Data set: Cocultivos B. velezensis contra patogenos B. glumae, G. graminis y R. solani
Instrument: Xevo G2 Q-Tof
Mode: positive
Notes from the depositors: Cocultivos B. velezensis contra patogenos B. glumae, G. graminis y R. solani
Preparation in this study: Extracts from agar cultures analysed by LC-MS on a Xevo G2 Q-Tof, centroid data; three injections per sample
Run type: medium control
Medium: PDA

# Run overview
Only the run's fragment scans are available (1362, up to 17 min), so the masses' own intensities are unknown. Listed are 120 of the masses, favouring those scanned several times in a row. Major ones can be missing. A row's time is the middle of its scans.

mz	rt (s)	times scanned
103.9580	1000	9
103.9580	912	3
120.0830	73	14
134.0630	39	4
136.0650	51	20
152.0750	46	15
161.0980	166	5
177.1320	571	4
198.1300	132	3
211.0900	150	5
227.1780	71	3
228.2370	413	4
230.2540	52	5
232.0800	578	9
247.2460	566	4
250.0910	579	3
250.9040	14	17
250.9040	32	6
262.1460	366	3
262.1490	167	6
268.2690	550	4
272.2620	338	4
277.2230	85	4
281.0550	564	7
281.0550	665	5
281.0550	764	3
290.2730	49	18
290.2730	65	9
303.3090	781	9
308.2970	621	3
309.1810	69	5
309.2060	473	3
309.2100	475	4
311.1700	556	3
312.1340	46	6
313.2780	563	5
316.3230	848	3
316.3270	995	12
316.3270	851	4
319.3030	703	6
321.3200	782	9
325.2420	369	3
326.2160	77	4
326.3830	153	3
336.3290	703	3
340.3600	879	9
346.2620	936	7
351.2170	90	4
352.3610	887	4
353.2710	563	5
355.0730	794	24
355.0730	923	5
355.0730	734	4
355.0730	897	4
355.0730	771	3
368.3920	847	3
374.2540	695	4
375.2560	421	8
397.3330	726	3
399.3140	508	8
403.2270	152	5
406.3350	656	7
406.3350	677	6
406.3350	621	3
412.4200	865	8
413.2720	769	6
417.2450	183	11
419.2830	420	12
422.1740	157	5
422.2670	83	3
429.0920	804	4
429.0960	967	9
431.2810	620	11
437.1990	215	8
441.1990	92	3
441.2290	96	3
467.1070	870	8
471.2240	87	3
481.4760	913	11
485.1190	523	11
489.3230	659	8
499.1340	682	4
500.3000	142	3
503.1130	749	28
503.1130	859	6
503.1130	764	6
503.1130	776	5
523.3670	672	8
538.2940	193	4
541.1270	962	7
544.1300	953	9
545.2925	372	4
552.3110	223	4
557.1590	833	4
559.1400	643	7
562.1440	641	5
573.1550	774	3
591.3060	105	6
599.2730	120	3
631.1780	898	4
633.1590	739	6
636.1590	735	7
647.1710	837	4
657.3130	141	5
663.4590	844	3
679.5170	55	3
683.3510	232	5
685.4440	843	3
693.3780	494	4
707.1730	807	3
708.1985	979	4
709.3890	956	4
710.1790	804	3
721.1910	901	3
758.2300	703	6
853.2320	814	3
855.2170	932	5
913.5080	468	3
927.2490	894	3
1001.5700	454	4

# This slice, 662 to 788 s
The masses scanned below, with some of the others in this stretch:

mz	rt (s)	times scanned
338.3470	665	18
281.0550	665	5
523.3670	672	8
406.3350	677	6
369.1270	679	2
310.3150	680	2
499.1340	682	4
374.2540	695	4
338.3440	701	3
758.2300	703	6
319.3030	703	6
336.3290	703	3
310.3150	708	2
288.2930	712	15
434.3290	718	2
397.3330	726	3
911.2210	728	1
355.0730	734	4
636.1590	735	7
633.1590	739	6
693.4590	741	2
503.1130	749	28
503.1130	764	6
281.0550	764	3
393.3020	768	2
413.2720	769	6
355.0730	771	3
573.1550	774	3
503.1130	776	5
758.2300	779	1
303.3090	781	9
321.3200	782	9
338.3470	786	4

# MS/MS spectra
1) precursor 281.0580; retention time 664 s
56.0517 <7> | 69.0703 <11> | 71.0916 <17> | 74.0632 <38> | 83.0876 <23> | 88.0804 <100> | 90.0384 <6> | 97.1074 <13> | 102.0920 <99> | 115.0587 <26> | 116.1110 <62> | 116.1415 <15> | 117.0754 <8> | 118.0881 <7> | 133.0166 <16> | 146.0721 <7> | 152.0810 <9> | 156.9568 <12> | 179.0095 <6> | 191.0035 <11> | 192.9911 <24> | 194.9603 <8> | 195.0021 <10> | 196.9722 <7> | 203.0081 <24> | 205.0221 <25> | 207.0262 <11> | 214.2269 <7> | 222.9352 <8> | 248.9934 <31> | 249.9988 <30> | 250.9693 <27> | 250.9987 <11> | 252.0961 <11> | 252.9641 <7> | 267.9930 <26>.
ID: Small ions: 69.0703 C5H9+. Formula: undetermined. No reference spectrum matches.

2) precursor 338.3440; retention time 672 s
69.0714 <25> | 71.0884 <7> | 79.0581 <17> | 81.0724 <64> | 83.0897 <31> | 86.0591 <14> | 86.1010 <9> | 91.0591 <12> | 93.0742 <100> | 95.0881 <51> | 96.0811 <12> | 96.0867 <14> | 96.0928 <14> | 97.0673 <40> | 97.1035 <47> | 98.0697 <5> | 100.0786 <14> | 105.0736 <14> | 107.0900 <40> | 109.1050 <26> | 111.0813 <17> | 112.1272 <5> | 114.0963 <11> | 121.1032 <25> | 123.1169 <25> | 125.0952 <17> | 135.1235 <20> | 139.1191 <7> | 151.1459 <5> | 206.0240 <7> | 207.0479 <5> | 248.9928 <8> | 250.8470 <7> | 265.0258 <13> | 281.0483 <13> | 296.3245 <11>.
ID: Ion C22H44NO+, likely [M+H]+ of C22H43NO; structure open. Much of the strong signal is not assigned to this ion.

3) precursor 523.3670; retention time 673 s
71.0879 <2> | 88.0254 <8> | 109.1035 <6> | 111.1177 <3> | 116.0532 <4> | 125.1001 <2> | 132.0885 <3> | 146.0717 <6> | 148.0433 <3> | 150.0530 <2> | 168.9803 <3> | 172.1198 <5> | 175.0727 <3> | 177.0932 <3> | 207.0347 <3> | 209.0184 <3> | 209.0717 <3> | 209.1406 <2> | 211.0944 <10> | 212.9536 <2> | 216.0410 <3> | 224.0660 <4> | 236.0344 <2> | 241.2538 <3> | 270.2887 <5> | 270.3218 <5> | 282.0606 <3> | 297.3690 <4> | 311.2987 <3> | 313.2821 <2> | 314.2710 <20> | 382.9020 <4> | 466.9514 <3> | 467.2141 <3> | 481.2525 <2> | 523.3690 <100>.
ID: Best ion formula, uncertain: C30H51O7+. This scan alone may not settle the call.

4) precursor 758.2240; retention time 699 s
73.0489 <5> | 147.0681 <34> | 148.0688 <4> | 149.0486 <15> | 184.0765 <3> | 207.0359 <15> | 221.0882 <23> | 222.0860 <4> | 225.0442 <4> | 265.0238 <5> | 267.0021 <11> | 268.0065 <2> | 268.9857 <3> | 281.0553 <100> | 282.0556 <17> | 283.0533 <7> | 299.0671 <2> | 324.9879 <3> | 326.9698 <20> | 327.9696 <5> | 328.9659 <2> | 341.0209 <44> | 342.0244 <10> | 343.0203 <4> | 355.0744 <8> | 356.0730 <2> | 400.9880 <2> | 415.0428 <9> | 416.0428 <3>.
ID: Reads as siloxane background ion. Confidence 0.95.

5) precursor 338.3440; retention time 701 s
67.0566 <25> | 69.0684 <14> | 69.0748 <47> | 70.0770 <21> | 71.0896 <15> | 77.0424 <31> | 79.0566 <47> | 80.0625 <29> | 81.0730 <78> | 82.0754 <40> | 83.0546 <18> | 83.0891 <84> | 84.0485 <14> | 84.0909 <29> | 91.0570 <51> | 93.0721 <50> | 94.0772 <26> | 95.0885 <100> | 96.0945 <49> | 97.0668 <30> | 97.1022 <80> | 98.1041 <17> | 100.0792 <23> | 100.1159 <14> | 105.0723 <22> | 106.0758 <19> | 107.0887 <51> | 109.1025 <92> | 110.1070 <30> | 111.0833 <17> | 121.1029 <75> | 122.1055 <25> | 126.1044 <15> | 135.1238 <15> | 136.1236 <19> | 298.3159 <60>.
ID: The ion is C22H44NO+. Much of the strong signal is not assigned to this ion.

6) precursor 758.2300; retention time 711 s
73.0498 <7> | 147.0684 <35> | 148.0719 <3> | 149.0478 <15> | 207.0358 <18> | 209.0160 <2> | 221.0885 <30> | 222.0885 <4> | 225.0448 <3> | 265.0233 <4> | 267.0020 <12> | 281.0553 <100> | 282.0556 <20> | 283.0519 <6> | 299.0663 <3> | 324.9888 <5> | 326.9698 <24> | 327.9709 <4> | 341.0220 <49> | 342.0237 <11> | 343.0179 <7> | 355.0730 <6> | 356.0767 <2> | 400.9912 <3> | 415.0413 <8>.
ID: Reads as siloxane background ion. This scan alone may not settle the call. Confidence 0.89.

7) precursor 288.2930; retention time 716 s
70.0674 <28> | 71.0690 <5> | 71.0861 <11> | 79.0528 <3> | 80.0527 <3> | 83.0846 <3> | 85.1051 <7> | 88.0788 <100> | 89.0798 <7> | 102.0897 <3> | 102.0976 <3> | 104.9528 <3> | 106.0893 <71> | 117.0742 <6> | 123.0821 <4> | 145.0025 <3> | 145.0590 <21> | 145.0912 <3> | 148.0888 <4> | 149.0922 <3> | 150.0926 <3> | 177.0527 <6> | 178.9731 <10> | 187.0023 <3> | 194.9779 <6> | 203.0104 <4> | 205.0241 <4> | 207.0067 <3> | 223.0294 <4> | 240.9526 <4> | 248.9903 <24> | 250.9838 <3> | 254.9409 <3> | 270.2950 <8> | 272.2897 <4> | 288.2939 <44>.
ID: Best ion formula, uncertain: C17H38NO2+. Much of the strong signal is not assigned to this ion.

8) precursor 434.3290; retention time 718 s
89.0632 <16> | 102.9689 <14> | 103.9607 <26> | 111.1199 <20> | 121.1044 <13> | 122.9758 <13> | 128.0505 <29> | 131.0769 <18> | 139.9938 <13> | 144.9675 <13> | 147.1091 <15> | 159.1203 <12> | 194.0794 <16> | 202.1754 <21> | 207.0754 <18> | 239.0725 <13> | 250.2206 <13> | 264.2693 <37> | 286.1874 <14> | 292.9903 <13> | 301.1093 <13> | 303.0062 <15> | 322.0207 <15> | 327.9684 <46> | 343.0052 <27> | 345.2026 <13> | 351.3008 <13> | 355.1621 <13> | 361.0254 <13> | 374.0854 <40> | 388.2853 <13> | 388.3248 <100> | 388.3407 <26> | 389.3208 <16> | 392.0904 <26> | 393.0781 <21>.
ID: Best ion formula, uncertain: C26H44NO4+. Much of the strong signal is not assigned to this ion.

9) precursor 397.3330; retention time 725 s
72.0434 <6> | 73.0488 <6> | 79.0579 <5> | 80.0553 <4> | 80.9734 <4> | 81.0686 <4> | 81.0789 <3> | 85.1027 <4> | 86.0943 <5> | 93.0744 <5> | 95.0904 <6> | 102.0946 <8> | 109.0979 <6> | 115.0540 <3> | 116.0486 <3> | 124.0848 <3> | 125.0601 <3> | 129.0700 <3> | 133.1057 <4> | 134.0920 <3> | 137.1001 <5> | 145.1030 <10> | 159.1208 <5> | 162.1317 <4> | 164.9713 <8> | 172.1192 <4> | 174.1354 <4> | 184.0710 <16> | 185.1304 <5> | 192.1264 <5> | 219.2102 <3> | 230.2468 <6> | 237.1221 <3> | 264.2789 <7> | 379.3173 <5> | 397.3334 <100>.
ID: Small ions: 174.1354 C6H16N5O+, 129.0700 C10H9+. Formula: undetermined. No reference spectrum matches.

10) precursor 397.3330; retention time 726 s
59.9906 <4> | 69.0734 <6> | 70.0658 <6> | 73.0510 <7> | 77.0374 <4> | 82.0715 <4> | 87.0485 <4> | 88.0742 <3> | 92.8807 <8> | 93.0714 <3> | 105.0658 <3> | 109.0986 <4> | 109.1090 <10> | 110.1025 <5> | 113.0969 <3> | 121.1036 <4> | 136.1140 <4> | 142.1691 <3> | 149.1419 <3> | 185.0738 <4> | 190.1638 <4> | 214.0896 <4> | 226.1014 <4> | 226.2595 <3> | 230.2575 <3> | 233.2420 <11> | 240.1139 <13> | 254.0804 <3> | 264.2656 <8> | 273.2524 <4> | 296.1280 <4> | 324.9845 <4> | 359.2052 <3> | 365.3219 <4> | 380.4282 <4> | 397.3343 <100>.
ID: Small ions: 113.0969 C7H13O+, 70.0658 C4H8N+. Commonly read as 70.0658 (proline immonium), though other structures fit. Formula: undetermined. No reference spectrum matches.

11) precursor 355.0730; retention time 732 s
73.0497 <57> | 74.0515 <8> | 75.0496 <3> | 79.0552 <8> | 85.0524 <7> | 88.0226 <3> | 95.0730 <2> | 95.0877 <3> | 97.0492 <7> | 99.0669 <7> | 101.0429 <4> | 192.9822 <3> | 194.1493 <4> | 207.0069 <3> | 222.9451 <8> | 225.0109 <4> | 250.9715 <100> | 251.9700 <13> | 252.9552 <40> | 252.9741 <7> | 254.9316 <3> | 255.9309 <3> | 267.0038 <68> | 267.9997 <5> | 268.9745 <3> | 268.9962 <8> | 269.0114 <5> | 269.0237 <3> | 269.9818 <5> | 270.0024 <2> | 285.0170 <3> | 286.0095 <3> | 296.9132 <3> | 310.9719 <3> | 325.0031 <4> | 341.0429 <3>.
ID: Small ions: 99.0669 C3H7N4+, 79.0552 C6H7+. Formula: undetermined. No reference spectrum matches.

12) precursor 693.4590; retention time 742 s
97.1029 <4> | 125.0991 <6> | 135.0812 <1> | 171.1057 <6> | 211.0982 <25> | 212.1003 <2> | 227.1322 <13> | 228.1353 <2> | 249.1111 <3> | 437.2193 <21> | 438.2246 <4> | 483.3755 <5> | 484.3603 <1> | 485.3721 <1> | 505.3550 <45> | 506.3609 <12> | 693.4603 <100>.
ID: Best ion formula, uncertain: C37H66NaO10+.
Peak formulas, by exact mass: 693.4603 = C37H66NaO10+ precursor; 437.2193 = C21H34NaO8+; 249.1111 = C12H18NaO4+; 211.0982 = C11H15O4+

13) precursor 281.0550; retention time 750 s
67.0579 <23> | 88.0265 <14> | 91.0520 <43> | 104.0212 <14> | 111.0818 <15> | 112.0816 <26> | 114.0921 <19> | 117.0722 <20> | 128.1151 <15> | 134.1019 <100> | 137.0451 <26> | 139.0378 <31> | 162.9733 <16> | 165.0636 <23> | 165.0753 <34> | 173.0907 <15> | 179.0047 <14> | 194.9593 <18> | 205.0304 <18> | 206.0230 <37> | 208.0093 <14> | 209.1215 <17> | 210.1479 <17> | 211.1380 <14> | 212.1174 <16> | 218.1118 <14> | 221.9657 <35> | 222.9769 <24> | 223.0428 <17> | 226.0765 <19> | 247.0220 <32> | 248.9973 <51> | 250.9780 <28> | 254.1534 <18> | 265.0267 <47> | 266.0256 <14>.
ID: Mass differences fit C2H5NO2 to 206.0230. Small ions: 114.0921 C6H12NO+. Formula: undetermined. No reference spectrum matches.

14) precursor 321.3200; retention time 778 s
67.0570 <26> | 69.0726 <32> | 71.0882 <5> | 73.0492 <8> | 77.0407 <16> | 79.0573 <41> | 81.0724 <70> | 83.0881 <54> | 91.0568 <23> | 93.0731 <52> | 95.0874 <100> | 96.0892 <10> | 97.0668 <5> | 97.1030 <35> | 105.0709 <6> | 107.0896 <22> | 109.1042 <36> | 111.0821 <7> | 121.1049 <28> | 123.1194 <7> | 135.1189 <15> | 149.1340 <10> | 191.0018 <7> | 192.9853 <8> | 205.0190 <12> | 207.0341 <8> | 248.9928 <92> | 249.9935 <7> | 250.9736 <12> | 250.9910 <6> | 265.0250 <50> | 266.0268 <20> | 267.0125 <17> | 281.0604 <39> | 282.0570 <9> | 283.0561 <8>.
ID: Small ions: 105.0709 C8H9+. Formula: undetermined. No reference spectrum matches.

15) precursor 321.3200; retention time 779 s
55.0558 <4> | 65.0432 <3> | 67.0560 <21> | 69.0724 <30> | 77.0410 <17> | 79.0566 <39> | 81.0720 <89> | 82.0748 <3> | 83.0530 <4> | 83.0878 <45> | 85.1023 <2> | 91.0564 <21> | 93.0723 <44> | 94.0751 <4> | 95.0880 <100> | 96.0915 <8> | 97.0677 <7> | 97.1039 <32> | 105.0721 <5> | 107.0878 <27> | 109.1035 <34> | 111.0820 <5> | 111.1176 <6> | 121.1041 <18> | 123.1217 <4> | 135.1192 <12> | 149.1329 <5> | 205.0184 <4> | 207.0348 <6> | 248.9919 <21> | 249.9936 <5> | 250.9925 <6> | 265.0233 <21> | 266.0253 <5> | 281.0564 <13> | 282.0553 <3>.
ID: Small ions: 111.1176 C8H15+, 111.0820 C7H11O+. Formula: undetermined. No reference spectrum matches.

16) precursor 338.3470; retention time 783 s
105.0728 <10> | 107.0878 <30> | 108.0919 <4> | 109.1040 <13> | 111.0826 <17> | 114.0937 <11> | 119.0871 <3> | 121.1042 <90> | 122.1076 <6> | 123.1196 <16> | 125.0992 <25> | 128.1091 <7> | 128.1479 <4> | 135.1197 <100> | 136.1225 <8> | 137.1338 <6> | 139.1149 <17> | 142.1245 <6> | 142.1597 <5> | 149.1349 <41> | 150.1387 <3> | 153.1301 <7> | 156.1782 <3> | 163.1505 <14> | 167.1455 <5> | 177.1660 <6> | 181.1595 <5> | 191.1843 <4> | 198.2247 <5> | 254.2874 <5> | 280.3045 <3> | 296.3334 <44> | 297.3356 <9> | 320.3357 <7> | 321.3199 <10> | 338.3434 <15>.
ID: Ion C22H44NO+, likely [M+H]+ of C22H43NO; structure open. Much of the strong signal is not assigned to this ion.

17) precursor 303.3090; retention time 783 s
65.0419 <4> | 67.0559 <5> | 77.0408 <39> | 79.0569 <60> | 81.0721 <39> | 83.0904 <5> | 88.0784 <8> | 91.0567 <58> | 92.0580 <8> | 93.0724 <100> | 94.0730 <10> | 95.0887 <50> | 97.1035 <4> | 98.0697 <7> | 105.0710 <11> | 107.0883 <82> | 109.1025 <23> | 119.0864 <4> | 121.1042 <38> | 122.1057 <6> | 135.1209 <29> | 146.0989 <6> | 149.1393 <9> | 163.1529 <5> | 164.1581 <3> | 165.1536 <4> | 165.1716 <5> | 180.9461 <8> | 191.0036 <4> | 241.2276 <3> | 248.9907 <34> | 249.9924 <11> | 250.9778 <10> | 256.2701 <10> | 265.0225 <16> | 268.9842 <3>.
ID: Formula: undetermined. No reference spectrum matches.

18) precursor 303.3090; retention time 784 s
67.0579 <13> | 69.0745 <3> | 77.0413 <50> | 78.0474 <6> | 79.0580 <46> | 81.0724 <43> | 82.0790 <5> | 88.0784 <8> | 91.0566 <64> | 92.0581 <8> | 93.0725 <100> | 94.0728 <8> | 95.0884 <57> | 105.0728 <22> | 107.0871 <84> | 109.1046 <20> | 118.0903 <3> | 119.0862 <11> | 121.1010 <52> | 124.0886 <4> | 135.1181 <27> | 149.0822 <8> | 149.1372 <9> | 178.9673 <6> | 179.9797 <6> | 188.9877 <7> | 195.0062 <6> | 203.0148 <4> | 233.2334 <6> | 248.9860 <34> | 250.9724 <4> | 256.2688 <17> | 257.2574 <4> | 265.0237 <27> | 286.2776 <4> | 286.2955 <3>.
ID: Formula: undetermined. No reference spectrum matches.

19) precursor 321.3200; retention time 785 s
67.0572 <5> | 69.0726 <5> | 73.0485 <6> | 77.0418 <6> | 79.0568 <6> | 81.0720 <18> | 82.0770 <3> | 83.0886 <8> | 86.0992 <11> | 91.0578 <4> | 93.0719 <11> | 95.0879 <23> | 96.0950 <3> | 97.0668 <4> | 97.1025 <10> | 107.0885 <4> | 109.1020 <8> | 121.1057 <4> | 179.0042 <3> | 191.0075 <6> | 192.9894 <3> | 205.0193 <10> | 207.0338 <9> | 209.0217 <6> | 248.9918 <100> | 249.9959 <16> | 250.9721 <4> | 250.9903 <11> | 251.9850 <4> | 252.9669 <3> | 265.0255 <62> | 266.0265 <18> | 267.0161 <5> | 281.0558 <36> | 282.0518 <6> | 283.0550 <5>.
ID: Small ions: 109.1020 C8H13+, 97.1025 C7H13+. Formula: undetermined. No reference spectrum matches.

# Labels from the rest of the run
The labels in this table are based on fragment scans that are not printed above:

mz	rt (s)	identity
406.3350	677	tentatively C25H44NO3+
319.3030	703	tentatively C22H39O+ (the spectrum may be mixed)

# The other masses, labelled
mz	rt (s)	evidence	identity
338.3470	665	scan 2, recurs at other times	probably C22H43NO [M+H]+ (the spectrum may be mixed) (perhaps background, or a peak's tail)
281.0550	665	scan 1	no label
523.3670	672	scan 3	tentatively C30H51O7+
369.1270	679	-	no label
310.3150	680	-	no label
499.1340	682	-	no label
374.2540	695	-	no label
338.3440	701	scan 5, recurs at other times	probably C22H44NO+ (the spectrum may be mixed) (perhaps background, or a peak's tail)
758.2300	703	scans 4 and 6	probably a siloxane background ion
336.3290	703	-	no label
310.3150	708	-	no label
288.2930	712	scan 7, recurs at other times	tentatively C17H38NO2+ (the spectrum may be mixed) (perhaps background, or a peak's tail)
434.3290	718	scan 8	tentatively C26H44NO4+ (the spectrum may be mixed)
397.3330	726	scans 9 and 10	no label
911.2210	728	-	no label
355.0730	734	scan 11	no label
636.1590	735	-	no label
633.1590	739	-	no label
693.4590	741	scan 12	tentatively C37H66NaO10+
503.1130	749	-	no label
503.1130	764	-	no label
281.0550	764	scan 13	no label
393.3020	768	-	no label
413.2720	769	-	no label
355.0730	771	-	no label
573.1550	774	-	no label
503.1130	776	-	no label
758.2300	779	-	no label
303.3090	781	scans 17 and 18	no label
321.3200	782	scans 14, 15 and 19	no label
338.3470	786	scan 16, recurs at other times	probably C22H43NO [M+H]+ (the spectrum may be mixed) (perhaps background, or a peak's tail)